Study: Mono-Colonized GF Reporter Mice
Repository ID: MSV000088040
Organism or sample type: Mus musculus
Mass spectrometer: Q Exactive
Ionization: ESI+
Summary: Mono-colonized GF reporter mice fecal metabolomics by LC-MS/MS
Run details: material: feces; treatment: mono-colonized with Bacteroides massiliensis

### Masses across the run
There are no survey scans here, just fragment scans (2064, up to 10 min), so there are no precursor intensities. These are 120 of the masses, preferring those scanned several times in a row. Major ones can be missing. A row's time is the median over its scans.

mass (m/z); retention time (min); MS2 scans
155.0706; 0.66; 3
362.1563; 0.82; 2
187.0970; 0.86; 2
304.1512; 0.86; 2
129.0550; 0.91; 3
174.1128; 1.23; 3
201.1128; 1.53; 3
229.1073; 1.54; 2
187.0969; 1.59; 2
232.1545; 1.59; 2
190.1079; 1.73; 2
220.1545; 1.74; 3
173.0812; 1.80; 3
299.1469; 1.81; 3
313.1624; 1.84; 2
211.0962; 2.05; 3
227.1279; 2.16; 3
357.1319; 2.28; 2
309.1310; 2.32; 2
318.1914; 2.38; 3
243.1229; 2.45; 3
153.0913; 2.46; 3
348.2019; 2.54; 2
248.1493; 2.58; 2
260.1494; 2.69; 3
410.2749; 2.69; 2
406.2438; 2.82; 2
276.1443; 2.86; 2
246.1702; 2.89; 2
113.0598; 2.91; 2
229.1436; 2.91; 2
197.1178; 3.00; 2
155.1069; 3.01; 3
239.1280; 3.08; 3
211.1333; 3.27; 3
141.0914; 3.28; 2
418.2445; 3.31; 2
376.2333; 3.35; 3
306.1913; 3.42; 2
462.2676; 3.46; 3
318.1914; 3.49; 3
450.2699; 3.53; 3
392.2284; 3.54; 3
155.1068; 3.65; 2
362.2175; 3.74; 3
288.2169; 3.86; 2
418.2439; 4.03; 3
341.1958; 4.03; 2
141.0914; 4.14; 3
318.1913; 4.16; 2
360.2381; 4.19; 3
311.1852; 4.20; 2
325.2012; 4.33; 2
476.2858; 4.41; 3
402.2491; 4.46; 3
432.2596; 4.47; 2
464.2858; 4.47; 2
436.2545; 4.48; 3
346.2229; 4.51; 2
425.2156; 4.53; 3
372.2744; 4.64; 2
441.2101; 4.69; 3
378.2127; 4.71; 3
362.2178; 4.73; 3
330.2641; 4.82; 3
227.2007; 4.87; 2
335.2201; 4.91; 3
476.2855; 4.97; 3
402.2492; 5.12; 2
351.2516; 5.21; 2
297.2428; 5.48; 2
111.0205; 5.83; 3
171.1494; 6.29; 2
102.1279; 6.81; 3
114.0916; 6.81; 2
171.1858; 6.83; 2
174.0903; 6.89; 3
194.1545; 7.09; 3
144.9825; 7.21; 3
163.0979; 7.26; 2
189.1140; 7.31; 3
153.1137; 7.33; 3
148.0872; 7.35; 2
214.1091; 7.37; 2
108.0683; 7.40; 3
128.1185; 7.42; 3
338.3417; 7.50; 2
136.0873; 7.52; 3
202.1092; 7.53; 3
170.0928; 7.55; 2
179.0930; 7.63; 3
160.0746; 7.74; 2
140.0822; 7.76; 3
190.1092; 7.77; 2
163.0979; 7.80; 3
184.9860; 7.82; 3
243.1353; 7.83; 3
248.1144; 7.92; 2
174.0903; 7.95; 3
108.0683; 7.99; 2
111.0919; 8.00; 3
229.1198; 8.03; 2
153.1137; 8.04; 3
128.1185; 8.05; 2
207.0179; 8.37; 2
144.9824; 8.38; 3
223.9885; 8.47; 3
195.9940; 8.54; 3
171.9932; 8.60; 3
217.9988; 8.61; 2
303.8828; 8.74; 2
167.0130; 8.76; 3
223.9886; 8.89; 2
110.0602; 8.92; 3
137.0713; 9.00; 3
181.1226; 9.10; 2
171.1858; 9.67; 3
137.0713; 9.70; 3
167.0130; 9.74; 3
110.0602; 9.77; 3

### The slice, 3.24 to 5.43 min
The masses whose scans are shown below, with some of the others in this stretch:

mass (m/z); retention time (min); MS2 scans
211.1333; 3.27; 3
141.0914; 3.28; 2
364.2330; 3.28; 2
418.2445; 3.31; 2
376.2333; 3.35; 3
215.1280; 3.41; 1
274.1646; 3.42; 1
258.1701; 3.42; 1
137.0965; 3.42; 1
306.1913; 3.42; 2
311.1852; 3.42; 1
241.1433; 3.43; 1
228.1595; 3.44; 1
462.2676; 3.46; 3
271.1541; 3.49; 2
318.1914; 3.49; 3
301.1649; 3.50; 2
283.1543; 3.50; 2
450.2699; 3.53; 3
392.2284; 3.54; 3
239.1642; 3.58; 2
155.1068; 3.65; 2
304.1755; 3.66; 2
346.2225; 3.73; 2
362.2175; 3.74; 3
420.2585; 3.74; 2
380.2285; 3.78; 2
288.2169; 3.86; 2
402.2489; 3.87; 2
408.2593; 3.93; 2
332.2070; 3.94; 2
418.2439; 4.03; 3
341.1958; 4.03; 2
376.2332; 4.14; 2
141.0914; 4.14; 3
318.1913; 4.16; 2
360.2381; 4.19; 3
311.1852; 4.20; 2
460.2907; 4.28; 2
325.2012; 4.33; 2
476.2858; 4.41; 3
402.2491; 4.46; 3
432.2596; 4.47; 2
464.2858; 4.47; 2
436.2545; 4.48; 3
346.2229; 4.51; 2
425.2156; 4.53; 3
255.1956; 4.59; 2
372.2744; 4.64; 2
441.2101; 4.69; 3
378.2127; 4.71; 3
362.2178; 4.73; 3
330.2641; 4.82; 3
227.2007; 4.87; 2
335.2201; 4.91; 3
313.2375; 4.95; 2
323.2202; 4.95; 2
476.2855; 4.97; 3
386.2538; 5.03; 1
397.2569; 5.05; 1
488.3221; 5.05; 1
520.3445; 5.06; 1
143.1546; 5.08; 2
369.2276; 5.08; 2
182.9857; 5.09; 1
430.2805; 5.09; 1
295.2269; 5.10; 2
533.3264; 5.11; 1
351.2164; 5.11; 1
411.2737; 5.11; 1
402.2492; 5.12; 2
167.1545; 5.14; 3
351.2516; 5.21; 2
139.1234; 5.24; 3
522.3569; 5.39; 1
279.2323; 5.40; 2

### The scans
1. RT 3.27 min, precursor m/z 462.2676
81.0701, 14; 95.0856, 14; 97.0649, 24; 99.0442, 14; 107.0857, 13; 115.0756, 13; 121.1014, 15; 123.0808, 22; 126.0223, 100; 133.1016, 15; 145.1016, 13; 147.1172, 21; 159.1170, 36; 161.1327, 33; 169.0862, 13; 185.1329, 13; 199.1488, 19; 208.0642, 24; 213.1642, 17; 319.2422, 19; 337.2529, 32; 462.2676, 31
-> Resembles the [M+H-2H2O]+ spectrum of (((7a,12b)-7,12-dihydroxy-24-oxocholan-24-yl)amino)ethanesulfonic acid (CC(CCC(=O)NCCS(=O)(=O)O)C1CCC2C3C(O)CC4CCCCC4(C)C3CC(O)C12C, m/z 464.2829); the precursor differs by -H2. Ion formula C26H40NO4S+. Treat the relationship as a lead only.
Annotated peaks: 81.0701 C6H9+; 95.0856 C7H11+; 107.0857 C8H11+; 126.0223 C2H8NO3S+; 133.1016 C10H13+; 145.1016 C11H13+; 147.1172 C11H15+; 159.1170 C12H15+; 161.1327 C12H17+; 185.1329 C14H17+; 199.1488 C15H19+; 208.0642 C7H14NO4S+; 213.1642 C16H21+; 319.2422 C24H31+; 337.2529 C24H33O+; 462.2676 precursor

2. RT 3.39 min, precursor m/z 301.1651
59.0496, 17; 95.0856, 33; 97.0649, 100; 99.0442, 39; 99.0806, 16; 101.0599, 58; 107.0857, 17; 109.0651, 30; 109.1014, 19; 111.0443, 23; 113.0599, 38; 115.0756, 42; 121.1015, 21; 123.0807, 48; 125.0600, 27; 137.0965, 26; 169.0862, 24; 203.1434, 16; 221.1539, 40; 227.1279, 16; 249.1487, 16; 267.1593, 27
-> Composition C15H25O6+; not identified further. Confidence 0.92.
Annotated peaks: 59.0496 C3H7O+; 95.0856 C7H11+; 97.0649 C6H9O+; 99.0442 C5H7O2+; 99.0806 C6H11O+; 101.0599 C5H9O2+; 107.0857 C8H11+; 109.0651 C7H9O+; 109.1014 C8H13+; 111.0443 C6H7O2+; 113.0599 C6H9O2+; 115.0756 C6H11O2+; 125.0600 C7H9O2+; 169.0862 C9H13O3+; 203.1434 C14H19O+; 221.1539 C14H21O2+ loss of CH4O4; 227.1279 C12H19O4+ loss of C3H6O2

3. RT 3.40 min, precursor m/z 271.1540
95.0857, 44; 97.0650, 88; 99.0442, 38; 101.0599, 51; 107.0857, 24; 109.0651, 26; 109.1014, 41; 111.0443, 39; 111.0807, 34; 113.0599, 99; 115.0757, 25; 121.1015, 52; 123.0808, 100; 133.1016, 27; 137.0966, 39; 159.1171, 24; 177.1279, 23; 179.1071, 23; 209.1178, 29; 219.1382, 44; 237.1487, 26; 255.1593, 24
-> Best ion formula, uncertain: C14H23O5+. Confidence 0.76.
Annotated peaks: 95.0857 C7H11+; 97.0650 C6H9O+; 99.0442 C5H7O2+; 101.0599 C5H9O2+; 107.0857 C8H11+; 109.0651 C7H9O+; 109.1014 C8H13+; 111.0443 C6H7O2+; 111.0807 C7H11O+; 113.0599 C6H9O2+; 115.0757 C6H11O2+; 133.1016 C10H13+; 159.1171 C12H15+; 177.1279 C12H17O+ loss of C2H6O4; 179.1071 C11H15O2+ loss of C3H8O3; 209.1178 C12H17O3+ loss of C2H6O2

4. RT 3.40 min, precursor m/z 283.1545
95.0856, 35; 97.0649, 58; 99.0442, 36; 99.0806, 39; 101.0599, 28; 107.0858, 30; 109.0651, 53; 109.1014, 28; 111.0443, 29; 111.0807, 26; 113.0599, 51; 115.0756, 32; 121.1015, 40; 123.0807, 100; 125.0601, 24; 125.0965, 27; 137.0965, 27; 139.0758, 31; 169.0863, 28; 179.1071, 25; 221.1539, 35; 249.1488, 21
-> Composition C15H23O5+; not identified further. Confidence 0.99.
Annotated peaks: 95.0856 C7H11+; 97.0649 C6H9O+; 99.0442 C5H7O2+; 99.0806 C6H11O+; 101.0599 C5H9O2+; 107.0858 C8H11+; 109.0651 C7H9O+; 109.1014 C8H13+; 111.0443 C6H7O2+; 111.0807 C7H11O+; 113.0599 C6H9O2+; 115.0756 C6H11O2+; 125.0601 C7H9O2+; 125.0965 C8H13O+; 139.0758 C8H11O2+; 169.0863 C9H13O3+; 179.1071 C11H15O2+; 221.1539 C14H21O2+ loss of CH2O3

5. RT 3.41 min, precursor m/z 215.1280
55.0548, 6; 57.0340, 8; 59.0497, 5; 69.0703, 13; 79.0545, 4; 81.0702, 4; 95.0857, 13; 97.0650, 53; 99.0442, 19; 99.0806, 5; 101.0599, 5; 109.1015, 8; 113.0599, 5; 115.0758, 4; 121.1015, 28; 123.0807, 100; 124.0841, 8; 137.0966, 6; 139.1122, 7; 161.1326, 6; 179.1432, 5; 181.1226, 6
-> Ion C11H19O4+, likely [M+H]+ of C11H18O4; structure open. Confidence 0.93.
Annotated peaks: 55.0548 C4H7+; 57.0340 C3H5O+; 59.0497 C3H7O+; 69.0703 C5H9+; 95.0857 C7H11+; 97.0650 C6H9O+; 99.0442 C5H7O2+; 99.0806 C6H11O+; 101.0599 C5H9O2+; 109.1015 C8H13+; 113.0599 C6H9O2+; 139.1122 C9H15O+ loss of C2H4O3

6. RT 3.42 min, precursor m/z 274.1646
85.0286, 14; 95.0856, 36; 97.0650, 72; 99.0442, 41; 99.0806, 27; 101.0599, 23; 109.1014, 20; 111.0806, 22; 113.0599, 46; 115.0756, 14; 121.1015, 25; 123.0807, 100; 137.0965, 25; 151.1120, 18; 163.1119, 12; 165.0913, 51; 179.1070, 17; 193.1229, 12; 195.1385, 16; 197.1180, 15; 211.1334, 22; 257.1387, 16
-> Composition C13H24NO5+; not identified further. Confidence 0.99.
Annotated peaks: 85.0286 C4H5O2+; 95.0856 C7H11+; 97.0650 C6H9O+; 99.0442 C5H7O2+; 99.0806 C6H11O+; 101.0599 C5H9O2+; 109.1014 C8H13+; 111.0806 C7H11O+; 113.0599 C6H9O2+; 115.0756 C6H11O2+; 151.1120 C10H15O+; 163.1119 C11H15O+; 165.0913 C10H13O2+; 179.1070 C11H15O2+; 193.1229 C12H17O2+; 195.1385 C12H19O2+ loss of CH5NO3; 197.1180 C11H17O3+ loss of C2H7NO2; 211.1334 C12H19O3+ loss of CH5NO2; 257.1387 C13H21O5+ loss of NH3

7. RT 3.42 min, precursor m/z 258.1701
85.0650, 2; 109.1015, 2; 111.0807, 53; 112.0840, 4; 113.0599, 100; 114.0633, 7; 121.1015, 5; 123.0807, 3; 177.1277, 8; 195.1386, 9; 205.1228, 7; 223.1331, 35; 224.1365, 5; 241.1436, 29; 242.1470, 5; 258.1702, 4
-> Composition C13H24NO4+; not identified further. Confidence 1.00.
Annotated peaks: 111.0807 C7H11O+; 113.0599 C6H9O2+; 177.1277 C12H17O+; 195.1386 C12H19O2+ loss of CH5NO2; 205.1228 C13H17O2+ loss of 2 H2O + NH3; 223.1331 C13H19O3+ loss of H2O + NH3; 241.1436 C13H21O4+ loss of NH3; 258.1702 precursor

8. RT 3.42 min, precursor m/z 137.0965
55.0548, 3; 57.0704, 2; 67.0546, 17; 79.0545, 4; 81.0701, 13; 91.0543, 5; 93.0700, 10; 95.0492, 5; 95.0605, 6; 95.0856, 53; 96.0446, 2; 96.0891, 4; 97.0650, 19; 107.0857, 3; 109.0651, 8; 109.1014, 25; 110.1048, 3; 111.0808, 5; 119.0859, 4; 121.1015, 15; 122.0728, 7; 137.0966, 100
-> Composition C9H13O+; not identified further. Confidence 1.00.
Annotated peaks: 55.0548 C4H7+ loss of C5H6O; 67.0546 C5H7+ loss of C4H6O; 79.0545 C6H7+ loss of C3H6O; 81.0701 C6H9+ loss of C3H4O; 91.0543 C7H7+ loss of C2H6O; 93.0700 C7H9+ loss of C2H4O; 95.0492 C6H7O+ loss of C3H6; 95.0856 C7H11+ loss of C2H2O; 97.0650 C6H9O+ loss of C3H4; 107.0857 C8H11+ loss of CH2O; 109.0651 C7H9O+ loss of C2H4; 109.1014 C8H13+ loss of CO; 111.0808 C7H11O+ loss of C2H2; 119.0859 C9H11+ loss of H2O; 122.0728 C8H10O+•

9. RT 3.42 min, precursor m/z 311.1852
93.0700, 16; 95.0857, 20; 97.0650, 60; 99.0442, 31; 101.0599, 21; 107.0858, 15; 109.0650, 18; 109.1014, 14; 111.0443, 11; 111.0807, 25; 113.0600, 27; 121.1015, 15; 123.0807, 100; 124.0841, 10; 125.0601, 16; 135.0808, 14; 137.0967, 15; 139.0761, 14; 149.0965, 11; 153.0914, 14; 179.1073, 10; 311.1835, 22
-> The ion is best explained as C17H27O5+.
Annotated peaks: 93.0700 C7H9+; 95.0857 C7H11+; 97.0650 C6H9O+; 99.0442 C5H7O2+; 101.0599 C5H9O2+; 107.0858 C8H11+; 109.0650 C7H9O+; 109.1014 C8H13+; 111.0443 C6H7O2+; 111.0807 C7H11O+; 113.0600 C6H9O2+; 125.0601 C7H9O2+; 135.0808 C9H11O+; 139.0761 C8H11O2+; 149.0965 C10H13O+; 153.0914 C9H13O2+; 179.1073 C11H15O2+; 311.1835 precursor

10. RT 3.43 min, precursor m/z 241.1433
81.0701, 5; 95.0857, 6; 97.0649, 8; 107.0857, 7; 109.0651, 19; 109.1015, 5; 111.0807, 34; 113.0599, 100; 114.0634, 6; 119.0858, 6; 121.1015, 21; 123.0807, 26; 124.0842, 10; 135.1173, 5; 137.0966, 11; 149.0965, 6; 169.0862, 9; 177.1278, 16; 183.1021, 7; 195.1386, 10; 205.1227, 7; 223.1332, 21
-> Composition C13H21O4+; not identified further. Confidence 0.98.
Annotated peaks: 81.0701 C6H9+; 95.0857 C7H11+; 97.0649 C6H9O+; 107.0857 C8H11+; 109.0651 C7H9O+; 109.1015 C8H13+; 111.0807 C7H11O+; 113.0599 C6H9O2+; 119.0858 C9H11+; 135.1173 C10H15+; 149.0965 C10H13O+ loss of C3H8O3; 169.0862 C9H13O3+ loss of C4H8O; 177.1278 C12H17O+ loss of CH2O2 + H2O; 183.1021 C10H15O3+ loss of C3H6O; 195.1386 C12H19O2+ loss of CH2O2; 205.1227 C13H17O2+ loss of 2 H2O; 223.1332 C13H19O3+ loss of H2O

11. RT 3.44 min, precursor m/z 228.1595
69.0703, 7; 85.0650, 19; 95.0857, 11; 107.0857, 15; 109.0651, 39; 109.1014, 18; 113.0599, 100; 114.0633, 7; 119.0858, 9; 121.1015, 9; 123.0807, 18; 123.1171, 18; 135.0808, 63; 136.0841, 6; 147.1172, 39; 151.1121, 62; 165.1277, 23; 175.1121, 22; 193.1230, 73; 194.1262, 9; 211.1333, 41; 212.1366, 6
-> Composition C12H22NO3+; not identified further. Confidence 1.00.
Annotated peaks: 69.0703 C5H9+; 85.0650 C5H9O+; 95.0857 C7H11+; 107.0857 C8H11+; 109.0651 C7H9O+; 109.1014 C8H13+; 113.0599 C6H9O2+; 119.0858 C9H11+; 123.1171 C9H15+; 135.0808 C9H11O+; 147.1172 C11H15+; 151.1121 C10H15O+ loss of C2H7NO2; 165.1277 C11H17O+ loss of CH5NO2; 175.1121 C12H15O+ loss of 2 H2O + NH3; 193.1230 C12H17O2+ loss of H2O + NH3; 211.1333 C12H19O3+ loss of NH3

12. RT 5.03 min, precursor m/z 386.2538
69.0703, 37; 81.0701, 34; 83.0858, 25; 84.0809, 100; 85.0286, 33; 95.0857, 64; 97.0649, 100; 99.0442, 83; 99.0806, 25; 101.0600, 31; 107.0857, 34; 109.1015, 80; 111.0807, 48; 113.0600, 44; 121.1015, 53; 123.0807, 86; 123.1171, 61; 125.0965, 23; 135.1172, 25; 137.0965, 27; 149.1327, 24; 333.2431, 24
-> Best ion formula, uncertain: C20H36NO6+. Confidence 0.72.
Annotated peaks: 69.0703 C5H9+; 81.0701 C6H9+; 83.0858 C6H11+; 85.0286 C4H5O2+; 95.0857 C7H11+; 97.0649 C6H9O+; 99.0442 C5H7O2+; 99.0806 C6H11O+; 101.0600 C5H9O2+; 107.0857 C8H11+; 109.1015 C8H13+; 111.0807 C7H11O+; 113.0600 C6H9O2+; 123.1171 C9H15+; 125.0965 C8H13O+; 135.1172 C10H15+; 149.1327 C11H17+

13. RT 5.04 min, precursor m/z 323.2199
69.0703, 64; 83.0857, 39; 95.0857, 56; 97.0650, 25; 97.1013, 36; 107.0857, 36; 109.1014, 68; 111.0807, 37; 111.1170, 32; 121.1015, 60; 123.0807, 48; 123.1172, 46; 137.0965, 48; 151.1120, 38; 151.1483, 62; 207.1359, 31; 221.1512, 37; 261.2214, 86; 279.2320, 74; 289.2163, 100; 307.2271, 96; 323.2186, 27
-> Ion C17H32NaO4+, likely [M+Na]+ of C17H32O4; structure open. Another ion of the same compound would help confirm this. Confidence 0.90.
Annotated peaks: 69.0703 C5H9+; 83.0857 C6H11+; 95.0857 C7H11+; 97.0650 C6H9O+; 97.1013 C7H13+; 107.0857 C8H11+; 109.1014 C8H13+; 111.0807 C7H11O+; 111.1170 C8H15+; 123.1172 C9H15+; 151.1120 C10H15O+; 151.1483 C11H19+; 207.1359 C11H20NaO2+; 221.1512 C12H22NaO2+; 323.2186 precursor

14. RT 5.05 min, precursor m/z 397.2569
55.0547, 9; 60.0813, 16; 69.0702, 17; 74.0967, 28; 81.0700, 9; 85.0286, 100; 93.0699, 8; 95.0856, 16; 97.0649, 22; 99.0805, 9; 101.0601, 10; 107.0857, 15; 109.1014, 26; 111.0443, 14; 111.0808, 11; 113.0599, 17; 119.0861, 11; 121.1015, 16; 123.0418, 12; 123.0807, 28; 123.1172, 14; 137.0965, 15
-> Fragments with one fitting formula: 123.1172 C9H15+, 119.0861 C9H11+, 113.0599 C6H9O2+, 111.0808 C7H11O+, 111.0443 C6H7O2+, 109.1014 C8H13+, 107.0857 C8H11+, 101.0601 C5H9O2+, 99.0805 C6H11O+, 97.0649 C6H9O+, 95.0856 C7H11+, 93.0699 C7H9+, 85.0286 C4H5O2+, 81.0700 C6H9+, 74.0967 C4H12N+, 69.0702 C5H9+, 60.0813 C3H10N+, 55.0547 C4H7+. Possible markers: 85.0286 (the acylcarnitine marker). No confident formula. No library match.

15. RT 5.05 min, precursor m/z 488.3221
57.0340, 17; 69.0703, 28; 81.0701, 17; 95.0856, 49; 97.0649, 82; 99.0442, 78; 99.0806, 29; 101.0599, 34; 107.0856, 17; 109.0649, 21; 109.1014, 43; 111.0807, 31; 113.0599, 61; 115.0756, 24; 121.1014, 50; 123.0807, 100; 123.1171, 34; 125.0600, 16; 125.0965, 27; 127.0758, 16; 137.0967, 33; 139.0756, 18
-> Ion C25H46NO8+, likely [M+NH4]+ of C25H42O8; structure open. Confidence 0.75.
Annotated peaks: 57.0340 C3H5O+; 69.0703 C5H9+; 81.0701 C6H9+; 95.0856 C7H11+; 97.0649 C6H9O+; 99.0442 C5H7O2+; 99.0806 C6H11O+; 101.0599 C5H9O2+; 107.0856 C8H11+; 109.0649 C7H9O+; 109.1014 C8H13+; 111.0807 C7H11O+; 113.0599 C6H9O2+; 115.0756 C6H11O2+; 123.1171 C9H15+; 125.0600 C7H9O2+; 125.0965 C8H13O+; 127.0758 C7H11O2+; 139.0756 C8H11O2+

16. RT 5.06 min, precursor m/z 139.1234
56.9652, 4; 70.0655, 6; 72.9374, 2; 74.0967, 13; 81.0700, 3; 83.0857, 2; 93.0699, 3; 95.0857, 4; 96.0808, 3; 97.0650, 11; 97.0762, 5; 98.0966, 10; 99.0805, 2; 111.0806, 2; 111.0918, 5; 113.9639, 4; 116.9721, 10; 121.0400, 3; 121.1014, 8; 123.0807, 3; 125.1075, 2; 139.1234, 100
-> Best ion formula, uncertain: C8H15N2+. This spectrum alone may not be enough to confirm it.

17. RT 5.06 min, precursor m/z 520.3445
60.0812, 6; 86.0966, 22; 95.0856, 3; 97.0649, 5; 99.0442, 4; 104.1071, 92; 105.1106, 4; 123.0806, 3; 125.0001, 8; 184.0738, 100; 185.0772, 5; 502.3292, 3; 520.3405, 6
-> Fragments with one fitting formula: 104.1071 C5H14NO+, 86.0966 C5H12N+, 60.0812 C3H10N+. Possible markers: 104.1071 (choline). Candidate ion formulas, none certain: C33H46NO4+ 0.09. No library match.

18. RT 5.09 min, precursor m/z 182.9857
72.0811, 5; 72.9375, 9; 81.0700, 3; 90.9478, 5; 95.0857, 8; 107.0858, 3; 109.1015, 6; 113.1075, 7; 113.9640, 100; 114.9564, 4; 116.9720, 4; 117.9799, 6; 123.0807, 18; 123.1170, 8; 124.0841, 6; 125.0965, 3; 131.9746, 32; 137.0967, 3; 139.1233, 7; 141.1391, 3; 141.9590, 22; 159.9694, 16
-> Likely iron adduct ion: FeC5H7N2O2+. Confidence 0.75.

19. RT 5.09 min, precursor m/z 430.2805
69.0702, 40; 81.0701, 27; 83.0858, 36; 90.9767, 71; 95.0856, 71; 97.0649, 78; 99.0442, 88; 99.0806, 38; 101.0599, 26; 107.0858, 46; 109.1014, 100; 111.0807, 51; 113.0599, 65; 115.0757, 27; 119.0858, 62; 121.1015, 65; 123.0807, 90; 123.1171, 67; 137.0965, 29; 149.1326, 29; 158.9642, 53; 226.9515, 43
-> Best ion formula, uncertain: C22H40NO7+. Confidence 0.80.
Annotated peaks: 69.0702 C5H9+; 81.0701 C6H9+; 83.0858 C6H11+; 95.0856 C7H11+; 97.0649 C6H9O+; 99.0442 C5H7O2+; 99.0806 C6H11O+; 101.0599 C5H9O2+; 107.0858 C8H11+; 109.1014 C8H13+; 111.0807 C7H11O+; 113.0599 C6H9O2+; 115.0757 C6H11O2+; 119.0858 C9H11+; 123.1171 C9H15+; 149.1326 C11H17+

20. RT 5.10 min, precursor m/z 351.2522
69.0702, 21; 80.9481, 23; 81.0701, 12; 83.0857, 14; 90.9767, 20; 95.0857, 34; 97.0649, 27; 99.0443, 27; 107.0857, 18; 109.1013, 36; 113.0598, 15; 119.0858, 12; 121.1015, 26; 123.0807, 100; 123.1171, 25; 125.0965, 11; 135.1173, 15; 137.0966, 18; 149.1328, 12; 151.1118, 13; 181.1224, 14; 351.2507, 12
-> Best ion formula, uncertain: C21H35O4+. Confidence 0.68.
Ranked candidates for C21H36O5 [M+H-H2O]+: CCC1OC(=O)C(C)C(O)C(C)C(O)C(C)CC(C)C(=O)C(C)=CC1C: 10%; none of these: 90%
Annotated peaks: 69.0702 C5H9+; 81.0701 C6H9+; 83.0857 C6H11+; 95.0857 C7H11+; 97.0649 C6H9O+; 99.0443 C5H7O2+; 107.0857 C8H11+; 109.1013 C8H13+; 113.0598 C6H9O2+; 119.0858 C9H11+; 123.1171 C9H15+; 125.0965 C8H13O+; 135.1173 C10H15+; 149.1328 C11H17+; 151.1118 C10H15O+; 181.1224 C11H17O2+; 351.2507 precursor

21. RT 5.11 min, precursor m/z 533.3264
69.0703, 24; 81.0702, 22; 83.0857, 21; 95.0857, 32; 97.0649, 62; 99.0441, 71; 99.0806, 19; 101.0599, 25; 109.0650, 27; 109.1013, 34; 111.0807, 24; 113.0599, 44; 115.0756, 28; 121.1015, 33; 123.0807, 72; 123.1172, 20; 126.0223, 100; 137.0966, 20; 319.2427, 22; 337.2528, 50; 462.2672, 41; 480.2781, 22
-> [M+NH4]+ of C26H45NO7S; probably Taurocholic acid, CC(CCC(=O)NCCS(=O)(=O)O)C1CCC2C3C(O)CC4CC(O)CCC4(C)C3CC(O)C12C or a near isomer. Confidence 0.77.
Annotated peaks: 69.0703 C5H9+; 81.0702 C6H9+; 83.0857 C6H11+; 95.0857 C7H11+; 97.0649 C6H9O+; 99.0441 C5H7O2+; 99.0806 C6H11O+; 101.0599 C5H9O2+; 109.0650 C7H9O+; 109.1013 C8H13+; 111.0807 C7H11O+; 113.0599 C6H9O2+; 115.0756 C6H11O2+; 123.1172 C9H15+; 126.0223 C2H8NO3S+; 462.2672 C26H40NO4S+; 480.2781 C26H42NO5S+ loss of 2 H2O + NH3

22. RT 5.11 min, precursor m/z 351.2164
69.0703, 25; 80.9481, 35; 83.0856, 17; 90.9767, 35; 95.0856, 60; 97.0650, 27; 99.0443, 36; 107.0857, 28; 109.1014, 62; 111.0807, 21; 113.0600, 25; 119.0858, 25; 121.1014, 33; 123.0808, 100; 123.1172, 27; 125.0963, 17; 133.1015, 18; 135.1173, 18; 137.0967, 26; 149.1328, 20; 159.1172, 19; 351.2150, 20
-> Candidate ion formulas, none certain: C20H31O5+ 0.59. Assuming C20H31O5+: assigned product ions: 159.1172 C12H15+, 149.1328 C11H17+, 135.1173 C10H15+, 133.1015 C10H13+, 125.0963 C8H13O+, 123.1172 C9H15+, 119.0858 C9H11+, 113.0600 C6H9O2+, 111.0807 C7H11O+, 109.1014 C8H13+, 107.0857 C8H11+, 99.0443 C5H7O2+, 97.0650 C6H9O+, 95.0856 C7H11+, 83.0856 C6H11+, 69.0703 C5H9+. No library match.

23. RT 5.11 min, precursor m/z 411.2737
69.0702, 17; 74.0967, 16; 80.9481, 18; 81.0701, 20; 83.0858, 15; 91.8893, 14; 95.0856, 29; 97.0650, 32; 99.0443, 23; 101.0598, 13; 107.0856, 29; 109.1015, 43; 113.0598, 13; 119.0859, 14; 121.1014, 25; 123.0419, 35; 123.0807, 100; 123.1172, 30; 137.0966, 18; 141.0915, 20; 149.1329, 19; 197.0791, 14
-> Fragments with one fitting formula: 149.1329 C11H17+, 141.0915 C8H13O2+, 123.1172 C9H15+, 119.0859 C9H11+, 113.0598 C6H9O2+, 109.1015 C8H13+, 107.0856 C8H11+, 101.0598 C5H9O2+, 99.0443 C5H7O2+, 97.0650 C6H9O+, 95.0856 C7H11+, 83.0858 C6H11+, 81.0701 C6H9+, 74.0967 C4H12N+, 69.0702 C5H9+. No confident formula. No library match.

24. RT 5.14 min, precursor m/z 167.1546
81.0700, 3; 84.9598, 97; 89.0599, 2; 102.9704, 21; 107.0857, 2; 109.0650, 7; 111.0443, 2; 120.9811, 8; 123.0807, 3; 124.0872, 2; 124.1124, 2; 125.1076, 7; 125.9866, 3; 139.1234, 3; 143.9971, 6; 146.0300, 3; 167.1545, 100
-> Best ion formula, uncertain: C10H19N2+. This spectrum alone may not be enough to confirm it. Much of the strong signal is not assigned to this ion.

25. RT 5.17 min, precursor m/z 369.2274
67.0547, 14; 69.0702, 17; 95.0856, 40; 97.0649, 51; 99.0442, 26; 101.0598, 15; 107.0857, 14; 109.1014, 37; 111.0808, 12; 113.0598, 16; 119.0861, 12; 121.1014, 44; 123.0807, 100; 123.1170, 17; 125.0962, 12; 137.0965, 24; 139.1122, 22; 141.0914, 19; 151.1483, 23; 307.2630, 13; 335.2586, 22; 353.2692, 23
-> Ion C20H33O6+, likely [M+H]+ of C20H32O6; structure open. Confidence 0.81.
Annotated peaks: 67.0547 C5H7+; 69.0702 C5H9+; 95.0856 C7H11+; 97.0649 C6H9O+; 99.0442 C5H7O2+; 101.0598 C5H9O2+; 107.0857 C8H11+; 109.1014 C8H13+; 111.0808 C7H11O+; 113.0598 C6H9O2+; 119.0861 C9H11+; 123.1170 C9H15+; 125.0962 C8H13O+; 139.1122 C9H15O+; 141.0914 C8H13O2+; 151.1483 C11H19+

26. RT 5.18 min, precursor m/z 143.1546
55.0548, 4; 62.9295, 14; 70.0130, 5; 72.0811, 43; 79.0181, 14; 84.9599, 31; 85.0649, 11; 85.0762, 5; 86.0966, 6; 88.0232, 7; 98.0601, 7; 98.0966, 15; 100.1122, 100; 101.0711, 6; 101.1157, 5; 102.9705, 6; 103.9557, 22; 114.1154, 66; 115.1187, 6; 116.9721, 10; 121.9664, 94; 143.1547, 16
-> Ion C8H19N2+, likely [M+H]+ of C8H18N2; structure open. Confidence 0.80.
Annotated peaks: 55.0548 C4H7+ loss of C4H12N2; 72.0811 C4H10N+ loss of C4H9N; 85.0762 C4H9N2+ loss of C4H10; 86.0966 C5H12N+ loss of C3H7N; 98.0966 C6H12N+ loss of C2H7N; 100.1122 C6H14N+ loss of C2H5N; 143.1547 precursor

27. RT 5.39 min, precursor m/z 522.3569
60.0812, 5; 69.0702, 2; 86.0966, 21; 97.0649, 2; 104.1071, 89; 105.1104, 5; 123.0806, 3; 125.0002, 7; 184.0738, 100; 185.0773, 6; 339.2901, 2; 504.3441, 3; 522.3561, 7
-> Fragments are those of a lysophosphatidylcholine. Mass fits LPC 18:1, C26H52NO7P, as [M+H]+.
Annotated peaks: 60.0812 C3H10N+; 86.0966 C5H12N+; 104.1071 C5H14NO+; 125.0002 C2H6O4P+; 184.0738 C5H15NO4P+; 522.3561 precursor

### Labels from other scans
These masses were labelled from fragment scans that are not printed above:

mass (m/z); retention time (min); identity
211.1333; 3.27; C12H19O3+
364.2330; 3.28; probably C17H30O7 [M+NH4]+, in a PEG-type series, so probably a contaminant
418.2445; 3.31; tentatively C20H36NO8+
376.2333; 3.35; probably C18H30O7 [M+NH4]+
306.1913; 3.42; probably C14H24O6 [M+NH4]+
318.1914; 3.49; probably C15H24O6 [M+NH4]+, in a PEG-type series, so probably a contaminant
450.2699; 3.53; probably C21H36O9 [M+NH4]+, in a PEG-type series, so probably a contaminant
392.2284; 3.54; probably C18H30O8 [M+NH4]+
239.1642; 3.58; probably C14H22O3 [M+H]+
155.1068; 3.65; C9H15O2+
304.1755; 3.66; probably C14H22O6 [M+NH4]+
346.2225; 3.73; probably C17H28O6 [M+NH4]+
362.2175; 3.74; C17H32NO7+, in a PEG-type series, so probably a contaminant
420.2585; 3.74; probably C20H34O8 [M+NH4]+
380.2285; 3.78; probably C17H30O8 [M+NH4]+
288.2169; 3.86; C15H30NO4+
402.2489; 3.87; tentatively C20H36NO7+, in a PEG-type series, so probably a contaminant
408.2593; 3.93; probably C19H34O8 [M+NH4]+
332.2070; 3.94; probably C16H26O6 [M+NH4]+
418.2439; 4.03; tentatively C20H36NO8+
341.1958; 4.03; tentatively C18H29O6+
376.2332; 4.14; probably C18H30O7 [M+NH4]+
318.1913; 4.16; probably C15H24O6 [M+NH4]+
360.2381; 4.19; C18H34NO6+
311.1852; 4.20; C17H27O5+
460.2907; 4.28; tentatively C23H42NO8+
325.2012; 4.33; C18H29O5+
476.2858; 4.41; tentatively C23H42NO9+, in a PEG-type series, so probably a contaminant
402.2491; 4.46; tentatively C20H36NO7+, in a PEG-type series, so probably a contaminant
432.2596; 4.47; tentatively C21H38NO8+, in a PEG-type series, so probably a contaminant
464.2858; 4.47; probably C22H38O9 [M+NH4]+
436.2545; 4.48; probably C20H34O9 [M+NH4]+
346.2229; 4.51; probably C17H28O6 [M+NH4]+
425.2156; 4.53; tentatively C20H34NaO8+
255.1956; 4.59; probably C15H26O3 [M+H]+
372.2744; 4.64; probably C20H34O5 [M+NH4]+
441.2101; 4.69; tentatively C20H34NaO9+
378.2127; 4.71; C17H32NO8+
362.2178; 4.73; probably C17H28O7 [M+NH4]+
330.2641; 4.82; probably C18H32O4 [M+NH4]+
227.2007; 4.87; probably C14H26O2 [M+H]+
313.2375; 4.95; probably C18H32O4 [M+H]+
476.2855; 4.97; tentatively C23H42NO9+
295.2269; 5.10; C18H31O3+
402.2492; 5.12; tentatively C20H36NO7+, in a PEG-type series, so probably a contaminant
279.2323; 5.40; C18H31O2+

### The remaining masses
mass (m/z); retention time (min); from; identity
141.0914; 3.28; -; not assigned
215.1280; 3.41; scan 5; probably C11H18O4 [M+H]+
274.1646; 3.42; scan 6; C13H24NO5+, in a PEG-type series, so probably a contaminant
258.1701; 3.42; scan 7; C13H24NO4+
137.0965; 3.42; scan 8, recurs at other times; C9H13O+ (perhaps background, or a peak's tail)
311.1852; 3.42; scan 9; C17H27O5+
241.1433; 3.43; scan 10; C13H21O4+
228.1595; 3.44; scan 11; C12H22NO3+
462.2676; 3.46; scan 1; C26H40NO4S+
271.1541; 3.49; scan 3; tentatively C14H23O5+
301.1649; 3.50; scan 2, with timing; probably [M+H]+ of the molecule that gives 318.1914 (C15H24O6), in a PEG-type series, so probably a contaminant
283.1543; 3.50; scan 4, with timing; probably [M+H-H2O]+ of the molecule that gives 318.1914 (C15H24O6), in a PEG-type series, so probably a contaminant
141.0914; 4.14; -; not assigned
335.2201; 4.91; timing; probably [M+Na]+ of the molecule that gives 313.2375 (C18H32O4)
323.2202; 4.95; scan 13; probably C17H32O4 [M+Na]+
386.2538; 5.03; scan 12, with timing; probably [M+NH4]+ of the molecule that gives 369.2276 (C20H32O6)
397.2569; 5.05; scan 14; not assigned
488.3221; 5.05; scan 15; probably C25H42O8 [M+NH4]+
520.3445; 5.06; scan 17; not assigned
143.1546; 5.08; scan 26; probably C8H18N2 [M+H]+
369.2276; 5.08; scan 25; probably C20H32O6 [M+H]+
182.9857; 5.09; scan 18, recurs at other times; probably an iron adduct ion (perhaps background, or a peak's tail)
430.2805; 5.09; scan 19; tentatively C22H40NO7+
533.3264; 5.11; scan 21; likely Taurocholic acid or an isomer, C26H45NO7S [M+NH4]+
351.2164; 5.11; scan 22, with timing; probably [M+H-H2O]+ of the molecule that gives 369.2276 (C20H32O6)
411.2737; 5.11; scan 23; not assigned
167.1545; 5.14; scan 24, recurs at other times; tentatively C10H19N2+ (the spectrum may be mixed) (perhaps background, or a peak's tail)
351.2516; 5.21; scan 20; tentatively C21H35O4+
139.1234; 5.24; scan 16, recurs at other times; tentatively C8H15N2+ (perhaps background, or a peak's tail)
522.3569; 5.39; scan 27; LPC 18:1, C26H52NO7P [M+H]+

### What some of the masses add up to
- At 3.49 min, 3 masses probably come from one molecule, C15H24O6, in a PEG-type series, so probably a contaminant: 318.1914 [M+NH4]+, 301.1649 [M+H]+ and 283.1543 [M+H-H2O]+.
- At 4.95 min, 2 masses probably come from one molecule, C18H32O4: 313.2375 [M+H]+ and 335.2201 [M+Na]+.
- At 5.08 min, 3 masses probably come from one molecule, C20H32O6: 369.2276 [M+H]+, 386.2538 [M+NH4]+ and 351.2164 [M+H-H2O]+.